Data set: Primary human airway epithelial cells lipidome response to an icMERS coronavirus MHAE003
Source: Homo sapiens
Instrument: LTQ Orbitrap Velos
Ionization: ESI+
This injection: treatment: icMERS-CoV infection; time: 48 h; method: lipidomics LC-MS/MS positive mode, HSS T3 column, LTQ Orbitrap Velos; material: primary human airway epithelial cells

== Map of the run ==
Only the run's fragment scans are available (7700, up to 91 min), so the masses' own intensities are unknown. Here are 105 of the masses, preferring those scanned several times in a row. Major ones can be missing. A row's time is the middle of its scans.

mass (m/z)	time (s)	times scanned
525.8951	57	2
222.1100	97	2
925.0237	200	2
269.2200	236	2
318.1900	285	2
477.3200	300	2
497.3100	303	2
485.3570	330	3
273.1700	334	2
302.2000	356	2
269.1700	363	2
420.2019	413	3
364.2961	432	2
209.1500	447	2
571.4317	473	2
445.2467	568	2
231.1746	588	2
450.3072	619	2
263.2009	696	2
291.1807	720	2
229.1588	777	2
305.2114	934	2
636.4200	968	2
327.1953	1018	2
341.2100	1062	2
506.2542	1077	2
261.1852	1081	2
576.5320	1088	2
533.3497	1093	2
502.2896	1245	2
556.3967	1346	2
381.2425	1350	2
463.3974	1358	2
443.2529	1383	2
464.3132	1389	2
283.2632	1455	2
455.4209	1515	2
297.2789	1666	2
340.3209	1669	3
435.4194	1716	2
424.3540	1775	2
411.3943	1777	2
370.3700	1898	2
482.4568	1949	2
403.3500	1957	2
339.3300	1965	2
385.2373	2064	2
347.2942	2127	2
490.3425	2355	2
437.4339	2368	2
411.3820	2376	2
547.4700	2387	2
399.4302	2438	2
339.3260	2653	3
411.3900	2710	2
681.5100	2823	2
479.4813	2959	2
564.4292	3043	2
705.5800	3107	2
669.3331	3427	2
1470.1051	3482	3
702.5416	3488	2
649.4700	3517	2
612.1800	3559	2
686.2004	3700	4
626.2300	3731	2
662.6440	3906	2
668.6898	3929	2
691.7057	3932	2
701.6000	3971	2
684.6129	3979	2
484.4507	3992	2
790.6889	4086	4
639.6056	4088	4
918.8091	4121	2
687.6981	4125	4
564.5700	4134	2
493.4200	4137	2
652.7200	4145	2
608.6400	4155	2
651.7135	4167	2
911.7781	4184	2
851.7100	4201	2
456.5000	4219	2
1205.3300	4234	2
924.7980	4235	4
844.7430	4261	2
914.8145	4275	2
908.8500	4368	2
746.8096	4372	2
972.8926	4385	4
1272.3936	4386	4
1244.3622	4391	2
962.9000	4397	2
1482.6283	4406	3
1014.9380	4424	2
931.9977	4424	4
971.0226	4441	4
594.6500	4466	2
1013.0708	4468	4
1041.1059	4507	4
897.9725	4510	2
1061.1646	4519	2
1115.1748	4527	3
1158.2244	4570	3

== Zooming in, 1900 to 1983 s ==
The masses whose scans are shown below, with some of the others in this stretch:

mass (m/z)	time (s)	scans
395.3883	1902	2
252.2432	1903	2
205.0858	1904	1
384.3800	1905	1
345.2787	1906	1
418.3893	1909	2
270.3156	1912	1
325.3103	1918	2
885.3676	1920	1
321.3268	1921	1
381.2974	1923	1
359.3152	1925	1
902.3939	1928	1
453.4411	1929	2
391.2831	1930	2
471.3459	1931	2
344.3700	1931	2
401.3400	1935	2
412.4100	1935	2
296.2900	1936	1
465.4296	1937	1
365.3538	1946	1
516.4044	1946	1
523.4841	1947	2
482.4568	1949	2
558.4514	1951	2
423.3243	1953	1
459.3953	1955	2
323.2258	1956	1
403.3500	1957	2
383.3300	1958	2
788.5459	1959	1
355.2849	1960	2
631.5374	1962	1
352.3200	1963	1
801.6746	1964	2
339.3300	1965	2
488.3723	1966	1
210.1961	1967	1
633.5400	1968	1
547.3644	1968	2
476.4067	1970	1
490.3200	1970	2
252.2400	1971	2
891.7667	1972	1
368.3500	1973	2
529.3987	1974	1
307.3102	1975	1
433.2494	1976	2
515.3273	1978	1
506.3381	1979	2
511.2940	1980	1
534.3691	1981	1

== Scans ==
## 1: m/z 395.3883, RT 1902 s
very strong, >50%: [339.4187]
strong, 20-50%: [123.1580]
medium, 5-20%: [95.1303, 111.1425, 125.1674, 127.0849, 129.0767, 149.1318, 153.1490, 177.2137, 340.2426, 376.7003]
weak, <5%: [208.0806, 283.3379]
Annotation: The ion is C26H51O2+. A better scan would help confirm this. Much of the strong signal is not assigned to this ion.

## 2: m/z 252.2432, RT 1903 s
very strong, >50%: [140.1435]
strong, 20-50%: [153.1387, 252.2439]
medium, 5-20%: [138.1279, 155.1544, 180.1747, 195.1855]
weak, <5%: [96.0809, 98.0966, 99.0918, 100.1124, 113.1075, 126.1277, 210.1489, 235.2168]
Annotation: Likely formula C15H29N3 ([M+H]+, ion C15H30N3+). (p = 0.98).
Assigned peaks:
- 98.0966: C6H12N+
- 138.1279: C9H16N+
- 140.1435: C9H18N+
- 153.1387: C9H17N2+
- 155.1544: C9H19N2+
- 180.1747: C12H22N+
- 195.1855: C12H23N2+
- 252.2439: C15H30N3+ (precursor)

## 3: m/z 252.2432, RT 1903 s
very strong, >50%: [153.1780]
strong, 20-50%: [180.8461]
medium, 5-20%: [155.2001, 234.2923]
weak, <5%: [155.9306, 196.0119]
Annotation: The ion is C15H30N3+. A better scan would help confirm this. Much of the strong signal is not assigned to this ion.

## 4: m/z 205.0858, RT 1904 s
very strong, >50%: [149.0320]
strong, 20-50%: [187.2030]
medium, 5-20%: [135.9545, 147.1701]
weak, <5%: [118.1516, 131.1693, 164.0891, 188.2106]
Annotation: Tentative composition C12H13O3+. Much of the strong signal is not assigned to this ion.

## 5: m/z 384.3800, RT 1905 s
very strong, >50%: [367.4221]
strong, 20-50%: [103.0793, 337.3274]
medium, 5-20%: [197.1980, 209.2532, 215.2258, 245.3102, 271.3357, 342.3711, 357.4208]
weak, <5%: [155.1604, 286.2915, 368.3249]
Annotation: Tentative composition C24H50NO2+. A better scan would help confirm this. Much of the strong signal is not assigned to this ion.

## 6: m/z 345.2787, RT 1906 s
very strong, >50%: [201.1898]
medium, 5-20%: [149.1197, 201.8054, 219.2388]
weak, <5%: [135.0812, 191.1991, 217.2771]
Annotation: Tentative composition C23H37O2+. A better scan would help confirm this. Much of the strong signal is not assigned to this ion.

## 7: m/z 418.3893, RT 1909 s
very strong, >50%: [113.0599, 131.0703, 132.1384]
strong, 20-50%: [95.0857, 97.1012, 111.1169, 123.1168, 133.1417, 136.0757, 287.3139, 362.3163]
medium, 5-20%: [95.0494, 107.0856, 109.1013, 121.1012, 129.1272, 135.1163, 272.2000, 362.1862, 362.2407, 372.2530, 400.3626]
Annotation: Ranked ion formulas (unconfirmed): C24H52NO4+ 0.29. Small ions: 132.1384 C7H18NO+, 123.1168 C9H15+, 121.1012 C9H13+, 111.1169 C8H15+, 109.1013 C8H13+, 107.0856 C8H11+, 97.1012 C7H13+, 95.0857 C7H11+.

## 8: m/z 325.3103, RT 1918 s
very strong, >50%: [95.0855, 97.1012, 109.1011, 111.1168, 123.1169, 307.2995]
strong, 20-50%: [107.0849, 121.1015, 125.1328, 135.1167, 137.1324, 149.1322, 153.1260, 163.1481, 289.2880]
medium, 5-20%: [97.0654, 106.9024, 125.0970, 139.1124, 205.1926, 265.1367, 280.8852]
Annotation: Likely formula C21H40O2 ([M+H]+, ion C21H41O2+). (p = 0.92). Likely class: Fatty Acyls.
Assigned peaks:
- 95.0855: C7H11+
- 97.0654: C6H9O+
- 97.1012: C7H13+
- 107.0849: C8H11+
- 109.1011: C8H13+
- 111.1168: C8H15+
- 121.1015: C9H13+
- 123.1169: C9H15+
- 125.0970: C8H13O+
- 125.1328: C9H17+
- 135.1167: C10H15+
- 137.1324: C10H17+
- 139.1124: C9H15O+
- 149.1322: C11H17+
- 163.1481: C12H19+
- 289.2880: C21H37+
- 307.2995: C21H39O+

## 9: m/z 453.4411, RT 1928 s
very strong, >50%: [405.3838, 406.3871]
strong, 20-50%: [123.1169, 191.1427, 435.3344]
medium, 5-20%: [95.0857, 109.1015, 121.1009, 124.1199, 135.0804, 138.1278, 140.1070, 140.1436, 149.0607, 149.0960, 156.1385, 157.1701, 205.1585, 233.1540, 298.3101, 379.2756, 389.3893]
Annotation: Small ions: 157.1701 C9H21N2+, 140.1436 C9H18N+, 138.1278 C9H16N+, 123.1169 C9H15+, 121.1009 C9H13+, 109.1015 C8H13+, 95.0857 C7H11+.

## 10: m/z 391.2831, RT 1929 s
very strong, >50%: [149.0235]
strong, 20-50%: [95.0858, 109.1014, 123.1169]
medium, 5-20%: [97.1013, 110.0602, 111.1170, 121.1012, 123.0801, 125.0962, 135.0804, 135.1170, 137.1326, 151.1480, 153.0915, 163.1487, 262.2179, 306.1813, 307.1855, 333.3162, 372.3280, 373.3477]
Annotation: Ranked ion formulas (unconfirmed): C24H39O4+ 0.36. Small ions: 163.1487 C12H19+, 151.1480 C11H19+, 137.1326 C10H17+, 135.1170 C10H15+, 123.1169 C9H15+, 121.1012 C9H13+, 111.1170 C8H15+, 109.1014 C8H13+, 97.1013 C7H13+, 95.0858 C7H11+.

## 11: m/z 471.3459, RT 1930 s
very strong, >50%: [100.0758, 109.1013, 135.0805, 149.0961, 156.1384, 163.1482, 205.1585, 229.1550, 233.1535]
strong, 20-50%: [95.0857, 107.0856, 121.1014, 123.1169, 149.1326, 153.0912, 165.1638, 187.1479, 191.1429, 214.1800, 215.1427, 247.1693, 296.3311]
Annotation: Likely formula C30H46O4 ([M+H]+, ion C30H47O4+). (p = 0.74).
Possible structures for C30H46O4 [M+H]+ (probability):
- enoxolone, CC1(C(=O)O)CCC2(C)CCC3(C)C(=CC(=O)C4C5(C)CCC(O)C(C)(C)C5CCC43C)C2C1 (0.28)
- C=C1CCC(CC=C(C)CCC=C(CCC=C(C)C)C(=O)O)C(C)(C)C1CCC(C)=CC(=O)O (0.09)
- Obtusilin, CC1CCC2(C(=O)O)CCC3(C)C(=CC(=O)C4C5(C)CCC(O)C(C)(C)C5CCC43C)C2C1C (0.03)
- none of these (0.60)
Assigned peaks:
- 95.0857: C7H11+
- 107.0856: C8H11+
- 109.1013: C8H13+
- 121.1014: C9H13+
- 123.1169: C9H15+
- 135.0805: C9H11O+
- 149.0961: C10H13O+
- 149.1326: C11H17+
- 153.0912: C9H13O2+
- 163.1482: C12H19+
- 165.1638: C12H21+
- 187.1479: C14H19+
- 191.1429: C13H19O+
- 205.1585: C14H21O+
- 215.1427: C15H19O+
- 233.1535: C15H21O2+
- 247.1693: C16H23O2+

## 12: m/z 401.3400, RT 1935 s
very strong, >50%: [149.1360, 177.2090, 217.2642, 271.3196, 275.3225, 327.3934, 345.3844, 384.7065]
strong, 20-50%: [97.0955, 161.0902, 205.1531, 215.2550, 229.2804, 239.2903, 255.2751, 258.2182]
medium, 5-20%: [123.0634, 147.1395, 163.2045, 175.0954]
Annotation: The ion is C27H45O2+. A better scan would help confirm this. Much of the strong signal is not assigned to this ion.

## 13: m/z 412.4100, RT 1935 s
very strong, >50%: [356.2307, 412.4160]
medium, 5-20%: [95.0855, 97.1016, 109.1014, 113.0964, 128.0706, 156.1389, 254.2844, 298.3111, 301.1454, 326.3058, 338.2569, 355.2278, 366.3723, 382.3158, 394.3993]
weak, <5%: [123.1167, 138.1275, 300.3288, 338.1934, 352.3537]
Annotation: Precursor loses H2O to 394.3993. Small ions: 138.1275 C9H16N+, 123.1167 C9H15+, 109.1014 C8H13+, 97.1016 C7H13+, 95.0855 C7H11+.

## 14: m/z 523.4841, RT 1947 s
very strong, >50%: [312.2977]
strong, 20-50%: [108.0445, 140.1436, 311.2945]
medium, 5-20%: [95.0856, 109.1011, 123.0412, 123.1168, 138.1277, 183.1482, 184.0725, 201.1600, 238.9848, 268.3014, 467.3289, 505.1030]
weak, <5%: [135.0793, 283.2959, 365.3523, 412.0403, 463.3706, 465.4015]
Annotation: Small ions: 140.1436 C9H18N+, 138.1277 C9H16N+, 123.1168 C9H15+, 109.1011 C8H13+, 95.0856 C7H11+.

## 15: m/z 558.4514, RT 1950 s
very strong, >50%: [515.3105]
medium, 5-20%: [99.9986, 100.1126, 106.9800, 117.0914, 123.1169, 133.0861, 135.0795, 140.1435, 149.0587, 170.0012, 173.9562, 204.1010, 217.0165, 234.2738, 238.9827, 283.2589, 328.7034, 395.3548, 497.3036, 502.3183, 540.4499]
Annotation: Small ions: 140.1435 C9H18N+, 123.1169 C9H15+, 100.1126 C6H14N+.

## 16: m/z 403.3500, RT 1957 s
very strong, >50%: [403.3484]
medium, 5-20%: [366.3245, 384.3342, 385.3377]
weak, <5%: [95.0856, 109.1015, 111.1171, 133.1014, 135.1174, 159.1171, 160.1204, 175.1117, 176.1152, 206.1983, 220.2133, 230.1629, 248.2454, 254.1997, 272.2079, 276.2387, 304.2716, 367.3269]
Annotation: Small ions: 159.1171 C12H15+, 135.1174 C10H15+, 133.1014 C10H13+, 111.1171 C8H15+, 109.1015 C8H13+, 95.0856 C7H11+.

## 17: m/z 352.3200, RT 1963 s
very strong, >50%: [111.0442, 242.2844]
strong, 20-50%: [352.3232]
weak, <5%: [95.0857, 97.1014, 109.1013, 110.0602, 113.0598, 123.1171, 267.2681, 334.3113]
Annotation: The ion is C22H42NO2+. (p = 1.00).
Assigned peaks:
- 111.0442: C6H7O2+
- 242.2844: C16H36N+
- 352.3232: C22H42NO2+ (precursor)

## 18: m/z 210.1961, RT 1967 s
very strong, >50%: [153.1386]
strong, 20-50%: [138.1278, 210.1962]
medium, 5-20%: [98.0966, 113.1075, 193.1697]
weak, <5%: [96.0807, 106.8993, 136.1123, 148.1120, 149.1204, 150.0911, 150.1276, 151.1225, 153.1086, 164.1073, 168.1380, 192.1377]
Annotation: Likely formula C12H23N3 ([M+H]+, ion C12H24N3+). (p = 0.85).
Assigned peaks:
- 98.0966: C6H12N+
- 113.1075: C6H13N2+
- 138.1278: C9H16N+
- 153.1386: C9H17N2+
- 193.1697: C12H21N2+
- 210.1962: C12H24N3+ (precursor)

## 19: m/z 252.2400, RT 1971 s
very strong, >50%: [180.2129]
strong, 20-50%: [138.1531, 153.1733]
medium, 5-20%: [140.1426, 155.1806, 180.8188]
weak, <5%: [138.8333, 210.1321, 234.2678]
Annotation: Unassigned.

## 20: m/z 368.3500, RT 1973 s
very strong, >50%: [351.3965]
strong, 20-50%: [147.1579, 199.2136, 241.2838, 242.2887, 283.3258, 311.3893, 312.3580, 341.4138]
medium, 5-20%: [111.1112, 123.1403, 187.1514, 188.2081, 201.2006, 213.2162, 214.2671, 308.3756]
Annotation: The ion is C23H46NO2+. A better scan would help confirm this. Much of the strong signal is not assigned to this ion.

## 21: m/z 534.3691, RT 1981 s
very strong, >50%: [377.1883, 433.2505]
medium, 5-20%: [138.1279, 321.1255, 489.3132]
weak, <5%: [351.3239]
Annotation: Ranked ion formulas (unconfirmed): C31H53NO4P+ 0.27. Small ions: 138.1279 C9H16N+.

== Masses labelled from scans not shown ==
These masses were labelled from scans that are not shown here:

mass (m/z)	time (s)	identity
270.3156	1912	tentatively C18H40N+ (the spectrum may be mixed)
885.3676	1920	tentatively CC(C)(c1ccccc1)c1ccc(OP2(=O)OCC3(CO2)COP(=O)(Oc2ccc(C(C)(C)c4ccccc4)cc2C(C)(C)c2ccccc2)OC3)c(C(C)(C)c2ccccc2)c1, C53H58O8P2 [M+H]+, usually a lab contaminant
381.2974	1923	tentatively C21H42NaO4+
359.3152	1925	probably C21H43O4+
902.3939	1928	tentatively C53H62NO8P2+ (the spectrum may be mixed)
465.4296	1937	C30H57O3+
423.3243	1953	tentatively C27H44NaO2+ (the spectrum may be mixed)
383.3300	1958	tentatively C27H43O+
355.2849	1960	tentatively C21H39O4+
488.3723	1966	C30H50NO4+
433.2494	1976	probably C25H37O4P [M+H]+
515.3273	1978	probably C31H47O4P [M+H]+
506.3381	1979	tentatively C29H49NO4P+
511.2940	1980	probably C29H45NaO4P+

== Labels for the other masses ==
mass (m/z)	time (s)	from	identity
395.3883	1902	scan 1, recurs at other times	probably C26H51O2+ (the spectrum may be mixed) (perhaps background, or a peak's tail)
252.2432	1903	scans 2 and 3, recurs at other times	probably C15H29N3 [M+H]+ (perhaps background, or a peak's tail)
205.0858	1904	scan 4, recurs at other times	tentatively C12H13O3+ (the spectrum may be mixed) (perhaps background, or a peak's tail)
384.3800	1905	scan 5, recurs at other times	tentatively C24H50NO2+ (the spectrum may be mixed) (perhaps background, or a peak's tail)
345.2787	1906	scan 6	tentatively C23H37O2+ (the spectrum may be mixed)
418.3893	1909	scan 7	unlabelled
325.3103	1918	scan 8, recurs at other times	probably C21H40O2 [M+H]+ (perhaps background, or a peak's tail)
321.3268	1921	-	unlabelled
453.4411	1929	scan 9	unlabelled
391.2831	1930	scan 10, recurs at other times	unlabelled (perhaps background, or a peak's tail)
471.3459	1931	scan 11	probably C30H46O4 [M+H]+
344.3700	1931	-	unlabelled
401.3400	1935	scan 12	probably C27H45O2+ (the spectrum may be mixed)
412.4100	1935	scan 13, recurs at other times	unlabelled (perhaps background, or a peak's tail)
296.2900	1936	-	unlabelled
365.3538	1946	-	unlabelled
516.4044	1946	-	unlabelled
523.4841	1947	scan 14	unlabelled
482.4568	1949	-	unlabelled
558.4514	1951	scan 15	unlabelled
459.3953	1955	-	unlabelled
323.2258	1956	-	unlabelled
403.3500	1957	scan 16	unlabelled
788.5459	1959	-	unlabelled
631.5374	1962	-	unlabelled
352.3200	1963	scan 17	C22H42NO2+
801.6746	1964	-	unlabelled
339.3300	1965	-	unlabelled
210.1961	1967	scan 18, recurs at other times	probably C12H23N3 [M+H]+ (perhaps background, or a peak's tail)
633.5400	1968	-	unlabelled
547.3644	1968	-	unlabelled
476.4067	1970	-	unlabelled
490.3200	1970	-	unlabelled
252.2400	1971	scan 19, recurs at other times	unlabelled (perhaps background, or a peak's tail)
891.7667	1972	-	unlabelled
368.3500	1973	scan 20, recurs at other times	probably C23H46NO2+ (the spectrum may be mixed) (perhaps background, or a peak's tail)
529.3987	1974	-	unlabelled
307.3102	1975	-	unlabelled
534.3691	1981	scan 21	unlabelled